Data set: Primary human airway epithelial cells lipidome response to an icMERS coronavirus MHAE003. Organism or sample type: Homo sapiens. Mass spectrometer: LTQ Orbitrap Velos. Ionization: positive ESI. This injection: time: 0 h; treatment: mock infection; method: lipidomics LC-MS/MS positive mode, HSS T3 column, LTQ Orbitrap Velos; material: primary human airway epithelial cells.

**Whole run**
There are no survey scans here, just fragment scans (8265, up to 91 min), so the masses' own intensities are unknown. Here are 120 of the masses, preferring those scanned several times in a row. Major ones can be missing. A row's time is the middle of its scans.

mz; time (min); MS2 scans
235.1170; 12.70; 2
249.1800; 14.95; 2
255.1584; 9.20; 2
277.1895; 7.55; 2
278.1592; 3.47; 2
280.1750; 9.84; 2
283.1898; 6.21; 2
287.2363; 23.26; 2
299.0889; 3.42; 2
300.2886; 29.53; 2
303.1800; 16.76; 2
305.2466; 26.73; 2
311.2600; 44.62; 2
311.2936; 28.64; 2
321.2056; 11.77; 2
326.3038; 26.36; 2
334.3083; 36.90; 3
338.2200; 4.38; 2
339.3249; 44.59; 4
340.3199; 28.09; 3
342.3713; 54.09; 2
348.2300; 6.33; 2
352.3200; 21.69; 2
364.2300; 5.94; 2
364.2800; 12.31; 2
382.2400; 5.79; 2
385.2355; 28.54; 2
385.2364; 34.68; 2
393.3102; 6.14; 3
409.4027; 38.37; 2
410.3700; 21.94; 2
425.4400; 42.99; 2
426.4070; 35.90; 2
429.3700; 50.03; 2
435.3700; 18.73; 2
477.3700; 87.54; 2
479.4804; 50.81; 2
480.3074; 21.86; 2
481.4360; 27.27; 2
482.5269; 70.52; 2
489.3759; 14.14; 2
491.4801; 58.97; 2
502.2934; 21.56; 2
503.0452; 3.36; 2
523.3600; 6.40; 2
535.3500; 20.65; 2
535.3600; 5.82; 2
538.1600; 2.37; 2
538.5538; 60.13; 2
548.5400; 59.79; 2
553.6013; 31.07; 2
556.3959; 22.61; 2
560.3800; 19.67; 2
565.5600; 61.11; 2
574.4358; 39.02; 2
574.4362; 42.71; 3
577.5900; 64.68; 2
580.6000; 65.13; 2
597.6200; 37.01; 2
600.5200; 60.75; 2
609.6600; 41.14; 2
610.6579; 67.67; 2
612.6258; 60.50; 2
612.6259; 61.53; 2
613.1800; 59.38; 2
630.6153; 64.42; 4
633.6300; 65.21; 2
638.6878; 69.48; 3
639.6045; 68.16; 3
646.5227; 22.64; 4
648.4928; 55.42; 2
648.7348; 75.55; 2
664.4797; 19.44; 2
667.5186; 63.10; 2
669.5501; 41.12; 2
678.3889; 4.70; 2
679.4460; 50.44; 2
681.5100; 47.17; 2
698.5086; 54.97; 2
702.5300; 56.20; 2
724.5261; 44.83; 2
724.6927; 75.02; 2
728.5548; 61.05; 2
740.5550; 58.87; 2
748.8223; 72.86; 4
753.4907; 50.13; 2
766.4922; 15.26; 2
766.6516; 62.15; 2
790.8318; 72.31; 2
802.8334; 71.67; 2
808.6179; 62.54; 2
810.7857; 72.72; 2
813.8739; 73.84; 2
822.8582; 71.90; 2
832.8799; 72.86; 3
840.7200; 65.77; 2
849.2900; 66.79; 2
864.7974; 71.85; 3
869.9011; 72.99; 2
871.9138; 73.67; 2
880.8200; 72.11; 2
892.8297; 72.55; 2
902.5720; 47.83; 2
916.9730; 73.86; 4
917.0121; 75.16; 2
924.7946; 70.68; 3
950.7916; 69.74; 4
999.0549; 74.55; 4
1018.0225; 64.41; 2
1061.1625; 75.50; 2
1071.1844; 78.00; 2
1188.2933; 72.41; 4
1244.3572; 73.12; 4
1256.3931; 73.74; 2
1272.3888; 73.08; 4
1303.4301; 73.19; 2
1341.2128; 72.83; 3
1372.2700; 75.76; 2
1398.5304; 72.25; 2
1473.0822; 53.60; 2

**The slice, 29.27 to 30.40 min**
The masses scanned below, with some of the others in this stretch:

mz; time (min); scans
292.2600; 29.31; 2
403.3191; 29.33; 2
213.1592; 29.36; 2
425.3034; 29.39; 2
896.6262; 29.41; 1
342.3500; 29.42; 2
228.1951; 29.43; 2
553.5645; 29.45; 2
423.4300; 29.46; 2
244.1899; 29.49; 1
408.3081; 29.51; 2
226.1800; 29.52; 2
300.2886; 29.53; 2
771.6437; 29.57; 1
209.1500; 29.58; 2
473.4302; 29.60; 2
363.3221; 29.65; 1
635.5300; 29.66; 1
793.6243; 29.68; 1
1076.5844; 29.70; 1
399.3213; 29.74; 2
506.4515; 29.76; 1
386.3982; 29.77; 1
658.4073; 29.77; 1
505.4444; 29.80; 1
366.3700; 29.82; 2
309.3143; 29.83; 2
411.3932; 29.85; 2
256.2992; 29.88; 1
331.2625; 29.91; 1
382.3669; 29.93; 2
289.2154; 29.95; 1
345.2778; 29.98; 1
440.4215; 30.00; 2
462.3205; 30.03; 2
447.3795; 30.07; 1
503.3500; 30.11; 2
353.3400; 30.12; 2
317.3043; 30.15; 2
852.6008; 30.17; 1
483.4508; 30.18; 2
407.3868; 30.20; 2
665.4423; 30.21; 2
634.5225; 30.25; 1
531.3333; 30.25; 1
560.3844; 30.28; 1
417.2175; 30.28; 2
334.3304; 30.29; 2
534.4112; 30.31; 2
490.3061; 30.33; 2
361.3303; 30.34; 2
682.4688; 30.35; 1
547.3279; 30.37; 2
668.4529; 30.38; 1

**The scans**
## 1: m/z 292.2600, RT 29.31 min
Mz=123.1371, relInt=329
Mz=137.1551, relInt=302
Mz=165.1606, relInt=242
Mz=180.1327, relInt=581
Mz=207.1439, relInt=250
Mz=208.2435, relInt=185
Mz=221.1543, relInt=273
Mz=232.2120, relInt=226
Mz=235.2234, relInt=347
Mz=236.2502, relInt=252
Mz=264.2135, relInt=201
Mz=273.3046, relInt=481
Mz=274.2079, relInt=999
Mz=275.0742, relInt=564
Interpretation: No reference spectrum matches. No formula scored well.

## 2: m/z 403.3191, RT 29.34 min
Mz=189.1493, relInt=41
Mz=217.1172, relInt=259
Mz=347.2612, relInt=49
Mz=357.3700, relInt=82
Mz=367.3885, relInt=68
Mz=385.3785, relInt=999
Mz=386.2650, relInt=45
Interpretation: Best ion formula, uncertain: C26H43O3+. A better scan would help confirm this. Much of the strong signal is not assigned to this ion.

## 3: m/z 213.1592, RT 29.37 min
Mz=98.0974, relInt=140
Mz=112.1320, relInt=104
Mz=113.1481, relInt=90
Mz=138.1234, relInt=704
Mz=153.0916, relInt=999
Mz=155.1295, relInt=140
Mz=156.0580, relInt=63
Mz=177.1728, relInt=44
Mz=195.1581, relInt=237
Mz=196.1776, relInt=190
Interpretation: The ion is C11H21N2O2+. A better scan would help confirm this.

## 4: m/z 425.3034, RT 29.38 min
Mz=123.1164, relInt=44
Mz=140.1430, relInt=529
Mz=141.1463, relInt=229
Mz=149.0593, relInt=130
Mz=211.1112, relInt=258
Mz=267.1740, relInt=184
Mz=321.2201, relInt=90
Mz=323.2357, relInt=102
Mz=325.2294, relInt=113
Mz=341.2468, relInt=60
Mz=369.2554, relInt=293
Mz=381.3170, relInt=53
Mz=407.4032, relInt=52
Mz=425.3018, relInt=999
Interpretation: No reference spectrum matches. No formula scored well. Small ions: 140.1430 C9H18N+, 123.1164 C9H15+.

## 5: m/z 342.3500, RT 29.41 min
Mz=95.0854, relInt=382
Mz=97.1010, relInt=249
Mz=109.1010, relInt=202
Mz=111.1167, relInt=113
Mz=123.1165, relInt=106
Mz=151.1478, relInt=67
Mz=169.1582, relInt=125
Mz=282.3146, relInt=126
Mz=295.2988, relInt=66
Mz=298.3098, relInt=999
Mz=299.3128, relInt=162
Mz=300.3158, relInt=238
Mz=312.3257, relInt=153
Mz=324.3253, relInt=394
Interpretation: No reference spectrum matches. No formula scored well. Small ions: 123.1165 C9H15+, 111.1167 C8H15+, 109.1010 C8H13+, 97.1010 C7H13+, 95.0854 C7H11+.

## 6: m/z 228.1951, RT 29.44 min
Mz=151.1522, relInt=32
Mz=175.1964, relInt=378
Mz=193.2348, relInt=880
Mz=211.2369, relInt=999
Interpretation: Best ion formula, uncertain: C13H26NO2+. Much of the strong signal is not assigned to this ion.

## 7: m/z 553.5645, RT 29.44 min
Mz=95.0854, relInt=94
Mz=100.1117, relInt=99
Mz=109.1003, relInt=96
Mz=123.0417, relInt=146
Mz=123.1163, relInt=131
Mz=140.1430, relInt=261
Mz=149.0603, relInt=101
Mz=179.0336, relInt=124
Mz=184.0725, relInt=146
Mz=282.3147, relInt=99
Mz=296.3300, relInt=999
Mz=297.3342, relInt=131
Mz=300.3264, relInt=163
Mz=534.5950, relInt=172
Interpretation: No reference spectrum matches. Formula candidates: C35H73N2O2+, score 0.17. Small ions: 140.1430 C9H18N+, 123.1163 C9H15+, 109.1003 C8H13+, 100.1117 C6H14N+, 95.0854 C7H11+.

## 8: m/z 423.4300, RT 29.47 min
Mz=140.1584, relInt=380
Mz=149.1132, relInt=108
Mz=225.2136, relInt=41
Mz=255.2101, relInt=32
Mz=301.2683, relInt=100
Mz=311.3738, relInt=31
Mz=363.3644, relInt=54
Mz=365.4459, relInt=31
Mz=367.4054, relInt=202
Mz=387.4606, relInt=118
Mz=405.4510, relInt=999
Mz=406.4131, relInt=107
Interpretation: The ion is C27H55N2O+. A better scan would help confirm this. Much of the strong signal is not assigned to this ion.

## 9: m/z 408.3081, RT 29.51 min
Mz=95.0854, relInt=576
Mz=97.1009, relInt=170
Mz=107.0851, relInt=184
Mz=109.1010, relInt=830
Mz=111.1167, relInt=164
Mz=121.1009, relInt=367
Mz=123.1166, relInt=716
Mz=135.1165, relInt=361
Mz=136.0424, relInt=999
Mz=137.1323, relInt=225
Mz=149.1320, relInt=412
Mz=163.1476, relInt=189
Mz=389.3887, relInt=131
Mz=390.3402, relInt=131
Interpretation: Best ion formula, uncertain: C22H43NNaO4+. Another ion of the same compound would help confirm this.

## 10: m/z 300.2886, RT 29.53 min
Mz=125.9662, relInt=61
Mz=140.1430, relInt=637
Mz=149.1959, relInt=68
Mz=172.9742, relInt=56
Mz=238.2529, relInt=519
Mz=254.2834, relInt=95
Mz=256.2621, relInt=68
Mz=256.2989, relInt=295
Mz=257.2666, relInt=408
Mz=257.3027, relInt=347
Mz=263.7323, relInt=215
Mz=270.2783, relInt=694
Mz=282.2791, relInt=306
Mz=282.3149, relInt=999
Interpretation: Best ion formula, uncertain: C18H38NO2+.
Candidates for C18H37NO2 [M+H]+, with the chance of each: 0.14 2-[2-hydroxyethyl(tetradec-1-enyl)amino]ethanol, CCCCCCCCCCCCC=CN(CCO)CCO; 0.86 not listed

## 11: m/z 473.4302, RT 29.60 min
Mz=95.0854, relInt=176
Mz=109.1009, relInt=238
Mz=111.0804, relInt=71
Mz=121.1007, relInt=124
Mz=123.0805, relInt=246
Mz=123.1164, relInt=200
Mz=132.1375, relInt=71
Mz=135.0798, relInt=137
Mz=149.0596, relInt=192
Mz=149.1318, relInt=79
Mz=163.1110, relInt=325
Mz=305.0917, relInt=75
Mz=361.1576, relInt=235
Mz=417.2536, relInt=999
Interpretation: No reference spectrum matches. No formula scored well. Small ions: 123.1164 C9H15+, 123.0805 C8H11O+, 121.1007 C9H13+, 109.1009 C8H13+, 95.0854 C7H11+.

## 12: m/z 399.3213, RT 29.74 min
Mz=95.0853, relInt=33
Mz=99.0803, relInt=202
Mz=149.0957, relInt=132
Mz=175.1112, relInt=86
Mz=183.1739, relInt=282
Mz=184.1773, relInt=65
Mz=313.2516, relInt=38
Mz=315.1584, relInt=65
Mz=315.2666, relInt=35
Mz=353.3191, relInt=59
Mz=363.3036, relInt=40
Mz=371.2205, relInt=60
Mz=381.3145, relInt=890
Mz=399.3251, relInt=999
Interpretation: Best ion formula, uncertain: C27H43O2+.

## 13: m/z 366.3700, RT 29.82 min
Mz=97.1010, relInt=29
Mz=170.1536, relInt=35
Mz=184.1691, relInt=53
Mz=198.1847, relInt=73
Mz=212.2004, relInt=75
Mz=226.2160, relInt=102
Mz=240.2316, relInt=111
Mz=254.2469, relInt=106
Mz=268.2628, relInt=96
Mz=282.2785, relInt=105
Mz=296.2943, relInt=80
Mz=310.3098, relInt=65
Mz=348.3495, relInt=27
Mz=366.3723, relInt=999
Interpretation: Likely formula C24H47NO ([M+H]+, ion C24H48NO+). Class: Fatty Acyls.

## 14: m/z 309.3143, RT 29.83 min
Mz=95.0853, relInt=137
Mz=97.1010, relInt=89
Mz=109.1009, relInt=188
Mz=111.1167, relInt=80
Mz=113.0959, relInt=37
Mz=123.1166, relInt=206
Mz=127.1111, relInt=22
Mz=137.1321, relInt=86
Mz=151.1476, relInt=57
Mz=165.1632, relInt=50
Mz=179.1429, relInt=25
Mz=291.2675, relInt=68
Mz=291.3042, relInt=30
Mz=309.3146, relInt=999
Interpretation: The ion is C21H41O+.

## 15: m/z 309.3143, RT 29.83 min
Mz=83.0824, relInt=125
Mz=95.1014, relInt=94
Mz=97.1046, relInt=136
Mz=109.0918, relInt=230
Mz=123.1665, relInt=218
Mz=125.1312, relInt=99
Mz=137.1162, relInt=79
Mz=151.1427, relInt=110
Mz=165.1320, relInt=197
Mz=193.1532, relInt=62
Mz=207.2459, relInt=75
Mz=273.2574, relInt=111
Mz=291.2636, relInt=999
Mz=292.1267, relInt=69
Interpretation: The ion is C21H41O+. A better scan would help confirm this. Much of the strong signal is not assigned to this ion.

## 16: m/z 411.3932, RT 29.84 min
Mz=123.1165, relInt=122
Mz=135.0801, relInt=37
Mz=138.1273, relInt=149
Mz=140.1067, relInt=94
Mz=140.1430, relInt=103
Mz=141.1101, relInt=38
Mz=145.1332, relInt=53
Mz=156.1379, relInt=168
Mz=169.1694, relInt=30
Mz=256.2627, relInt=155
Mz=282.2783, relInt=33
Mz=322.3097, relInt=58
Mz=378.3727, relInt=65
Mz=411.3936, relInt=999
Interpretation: Best ion formula, uncertain: C25H51N2O2+.
Candidates for C25H50N2O2 [M+H]+, with the chance of each: 0.15 CCCCCCCCCCCCCCCC(=O)NC1CC(C)(C)N(O)C(C)(C)C1; 0.05 CCCCCCCCCCCC(=O)N(CCCC)C1CC(C)(C)N(O)C(C)(C)C1; 0.80 not listed

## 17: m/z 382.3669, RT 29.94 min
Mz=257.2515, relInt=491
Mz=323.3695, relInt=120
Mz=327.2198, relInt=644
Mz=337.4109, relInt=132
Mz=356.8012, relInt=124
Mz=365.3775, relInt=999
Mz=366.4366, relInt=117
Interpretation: Best ion formula, uncertain: C24H48NO2+. A better scan would help confirm this.

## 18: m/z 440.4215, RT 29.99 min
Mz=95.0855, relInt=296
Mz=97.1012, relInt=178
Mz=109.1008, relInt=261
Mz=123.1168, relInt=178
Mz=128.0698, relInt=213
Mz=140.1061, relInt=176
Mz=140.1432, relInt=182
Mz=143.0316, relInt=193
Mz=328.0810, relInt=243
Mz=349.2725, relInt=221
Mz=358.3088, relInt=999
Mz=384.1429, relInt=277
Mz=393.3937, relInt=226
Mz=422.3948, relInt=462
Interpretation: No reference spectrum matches. No formula scored well. Small ions: 140.1432 C9H18N+, 123.1168 C9H15+, 109.1008 C8H13+, 97.1012 C7H13+, 95.0855 C7H11+.

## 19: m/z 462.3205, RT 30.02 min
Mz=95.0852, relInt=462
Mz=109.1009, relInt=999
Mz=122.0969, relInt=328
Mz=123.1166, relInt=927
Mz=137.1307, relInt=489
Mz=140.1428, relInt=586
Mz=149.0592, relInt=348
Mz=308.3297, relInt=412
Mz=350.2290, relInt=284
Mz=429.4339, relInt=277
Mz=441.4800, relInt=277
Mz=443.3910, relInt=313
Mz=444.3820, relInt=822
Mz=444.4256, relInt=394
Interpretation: Best ion formula, uncertain: C27H44NO5+.

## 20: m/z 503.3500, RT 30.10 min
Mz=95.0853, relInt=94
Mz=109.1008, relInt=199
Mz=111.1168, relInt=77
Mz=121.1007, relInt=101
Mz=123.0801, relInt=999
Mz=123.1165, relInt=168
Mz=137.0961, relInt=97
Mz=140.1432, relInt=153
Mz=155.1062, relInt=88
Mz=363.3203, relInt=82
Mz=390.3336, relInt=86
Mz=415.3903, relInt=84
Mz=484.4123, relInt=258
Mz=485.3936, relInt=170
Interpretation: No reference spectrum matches. Formula candidates: C26H51N2O5S+, score 0.14. Small ions: 140.1432 C9H18N+, 137.0961 C9H13O+, 123.1165 C9H15+, 121.1007 C9H13+, 109.1008 C8H13+.

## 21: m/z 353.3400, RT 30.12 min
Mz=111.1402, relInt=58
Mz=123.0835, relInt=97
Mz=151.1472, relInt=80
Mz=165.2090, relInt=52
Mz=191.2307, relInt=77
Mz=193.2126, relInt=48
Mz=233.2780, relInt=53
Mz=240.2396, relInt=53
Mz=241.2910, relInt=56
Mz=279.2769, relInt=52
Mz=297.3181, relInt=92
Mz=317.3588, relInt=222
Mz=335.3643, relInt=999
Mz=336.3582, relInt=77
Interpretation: The ion is C23H45O2+. A better scan would help confirm this. Much of the strong signal is not assigned to this ion.

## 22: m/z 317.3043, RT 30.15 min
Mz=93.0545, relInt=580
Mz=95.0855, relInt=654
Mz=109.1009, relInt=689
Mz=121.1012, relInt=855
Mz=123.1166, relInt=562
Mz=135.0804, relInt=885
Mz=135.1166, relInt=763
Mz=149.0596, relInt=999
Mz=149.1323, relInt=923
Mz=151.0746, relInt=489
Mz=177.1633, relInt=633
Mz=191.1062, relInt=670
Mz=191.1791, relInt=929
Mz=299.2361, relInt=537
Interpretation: Best ion formula, uncertain: C19H41O3+. A better scan would help confirm this.

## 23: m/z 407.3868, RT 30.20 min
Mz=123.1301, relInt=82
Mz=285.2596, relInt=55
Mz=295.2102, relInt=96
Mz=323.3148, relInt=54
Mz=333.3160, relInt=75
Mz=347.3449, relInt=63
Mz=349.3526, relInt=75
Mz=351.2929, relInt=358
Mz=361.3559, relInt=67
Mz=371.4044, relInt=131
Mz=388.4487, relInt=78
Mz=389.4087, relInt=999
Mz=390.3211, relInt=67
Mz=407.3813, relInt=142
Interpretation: Best ion formula, uncertain: C27H51O2+. A better scan would help confirm this. Much of the strong signal is not assigned to this ion.

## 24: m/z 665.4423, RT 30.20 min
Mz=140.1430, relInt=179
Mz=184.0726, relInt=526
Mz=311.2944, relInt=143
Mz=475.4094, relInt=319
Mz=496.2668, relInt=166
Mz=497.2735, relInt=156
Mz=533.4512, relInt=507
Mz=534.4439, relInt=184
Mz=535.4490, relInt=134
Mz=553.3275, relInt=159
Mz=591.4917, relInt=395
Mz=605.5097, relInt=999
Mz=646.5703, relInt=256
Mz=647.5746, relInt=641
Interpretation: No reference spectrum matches. No formula scored well. Small ions: 140.1430 C9H18N+.

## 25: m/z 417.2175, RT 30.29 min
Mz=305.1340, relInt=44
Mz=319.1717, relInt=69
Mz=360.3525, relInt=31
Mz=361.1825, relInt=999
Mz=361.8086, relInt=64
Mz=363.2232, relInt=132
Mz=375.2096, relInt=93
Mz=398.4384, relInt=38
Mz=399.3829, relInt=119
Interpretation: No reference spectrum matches. Formula candidates: C23H33N2O3S+, score 0.10.

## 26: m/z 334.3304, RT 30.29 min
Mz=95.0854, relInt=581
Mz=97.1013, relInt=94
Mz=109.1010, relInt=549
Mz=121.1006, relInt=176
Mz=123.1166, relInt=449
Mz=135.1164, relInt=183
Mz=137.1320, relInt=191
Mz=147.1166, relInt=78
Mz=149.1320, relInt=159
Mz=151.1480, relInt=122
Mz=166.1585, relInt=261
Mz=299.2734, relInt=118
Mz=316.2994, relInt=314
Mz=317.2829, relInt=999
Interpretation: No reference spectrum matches. No formula scored well. Small ions: 123.1166 C9H15+, 121.1006 C9H13+, 109.1010 C8H13+, 97.1013 C7H13+, 95.0854 C7H11+.

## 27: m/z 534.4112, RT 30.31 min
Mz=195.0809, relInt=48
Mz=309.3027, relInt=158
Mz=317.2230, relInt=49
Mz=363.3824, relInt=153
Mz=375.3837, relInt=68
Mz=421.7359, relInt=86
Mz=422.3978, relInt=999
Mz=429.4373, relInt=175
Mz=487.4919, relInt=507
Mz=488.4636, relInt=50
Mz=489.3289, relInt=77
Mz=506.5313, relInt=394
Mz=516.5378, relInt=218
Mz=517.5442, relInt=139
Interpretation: Best ion formula, uncertain: C30H57NNaO5+. A better scan would help confirm this.

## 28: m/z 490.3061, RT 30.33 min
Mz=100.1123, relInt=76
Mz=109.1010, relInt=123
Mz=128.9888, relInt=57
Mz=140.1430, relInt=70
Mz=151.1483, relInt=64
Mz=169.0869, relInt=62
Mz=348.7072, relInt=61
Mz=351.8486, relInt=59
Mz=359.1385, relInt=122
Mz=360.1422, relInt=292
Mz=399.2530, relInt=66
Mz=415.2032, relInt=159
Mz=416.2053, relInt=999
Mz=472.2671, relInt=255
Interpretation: Best ion formula, uncertain: C28H45NO4P+. Another ion of the same compound would help confirm this.

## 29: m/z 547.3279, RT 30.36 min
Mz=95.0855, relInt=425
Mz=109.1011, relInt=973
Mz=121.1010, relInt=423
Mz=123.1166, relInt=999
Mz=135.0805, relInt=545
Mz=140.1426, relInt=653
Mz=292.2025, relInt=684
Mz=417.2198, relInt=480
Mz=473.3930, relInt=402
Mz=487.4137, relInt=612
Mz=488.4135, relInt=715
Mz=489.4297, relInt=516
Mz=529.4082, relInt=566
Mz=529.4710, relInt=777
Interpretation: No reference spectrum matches. No formula scored well. Small ions: 140.1426 C9H18N+, 135.0805 C9H11O+, 123.1166 C9H15+, 109.1011 C8H13+, 95.0855 C7H11+.

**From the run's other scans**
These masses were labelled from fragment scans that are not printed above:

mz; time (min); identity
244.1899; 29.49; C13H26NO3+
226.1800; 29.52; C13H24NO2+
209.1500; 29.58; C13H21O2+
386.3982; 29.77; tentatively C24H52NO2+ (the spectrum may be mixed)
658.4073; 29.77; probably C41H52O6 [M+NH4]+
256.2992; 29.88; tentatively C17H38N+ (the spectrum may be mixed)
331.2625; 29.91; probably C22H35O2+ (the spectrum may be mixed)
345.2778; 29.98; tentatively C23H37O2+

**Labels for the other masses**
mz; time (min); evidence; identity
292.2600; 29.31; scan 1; unknown
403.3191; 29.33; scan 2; tentatively C26H43O3+ (the spectrum may be mixed)
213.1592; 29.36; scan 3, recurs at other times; probably C11H21N2O2+ (perhaps background, or a peak's tail)
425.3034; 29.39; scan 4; unknown
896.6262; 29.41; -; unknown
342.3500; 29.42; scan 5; unknown
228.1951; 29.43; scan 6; tentatively C13H26NO2+ (the spectrum may be mixed)
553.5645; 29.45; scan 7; unknown
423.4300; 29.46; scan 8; probably C27H55N2O+ (the spectrum may be mixed)
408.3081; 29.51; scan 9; tentatively C22H43NNaO4+
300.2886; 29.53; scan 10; tentatively C18H38NO2+
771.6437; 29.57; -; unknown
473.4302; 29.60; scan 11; unknown
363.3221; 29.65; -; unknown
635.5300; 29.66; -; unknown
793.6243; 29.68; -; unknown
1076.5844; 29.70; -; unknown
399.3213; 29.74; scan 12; tentatively C27H43O2+
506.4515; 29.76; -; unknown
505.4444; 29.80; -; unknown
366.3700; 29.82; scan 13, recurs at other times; probably C24H47NO [M+H]+ (perhaps background, or a peak's tail)
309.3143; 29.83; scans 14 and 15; C21H41O+
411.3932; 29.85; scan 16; tentatively C25H51N2O2+
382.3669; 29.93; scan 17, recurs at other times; tentatively C24H48NO2+ (perhaps background, or a peak's tail)
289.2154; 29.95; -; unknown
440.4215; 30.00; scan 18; unknown
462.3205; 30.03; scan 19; tentatively C27H44NO5+
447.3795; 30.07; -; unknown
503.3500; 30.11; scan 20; unknown
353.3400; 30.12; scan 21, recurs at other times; probably C23H45O2+ (the spectrum may be mixed) (perhaps background, or a peak's tail)
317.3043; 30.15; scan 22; tentatively C19H41O3+
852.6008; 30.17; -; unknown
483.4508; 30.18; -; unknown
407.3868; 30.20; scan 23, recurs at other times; tentatively C27H51O2+ (the spectrum may be mixed) (perhaps background, or a peak's tail)
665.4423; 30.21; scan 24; unknown
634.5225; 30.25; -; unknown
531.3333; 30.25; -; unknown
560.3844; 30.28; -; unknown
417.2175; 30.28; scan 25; unknown
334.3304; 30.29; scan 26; unknown
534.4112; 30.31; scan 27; tentatively C30H57NNaO5+
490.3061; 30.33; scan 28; tentatively C28H45NO4P+
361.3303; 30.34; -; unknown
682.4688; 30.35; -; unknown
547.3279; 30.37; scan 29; unknown
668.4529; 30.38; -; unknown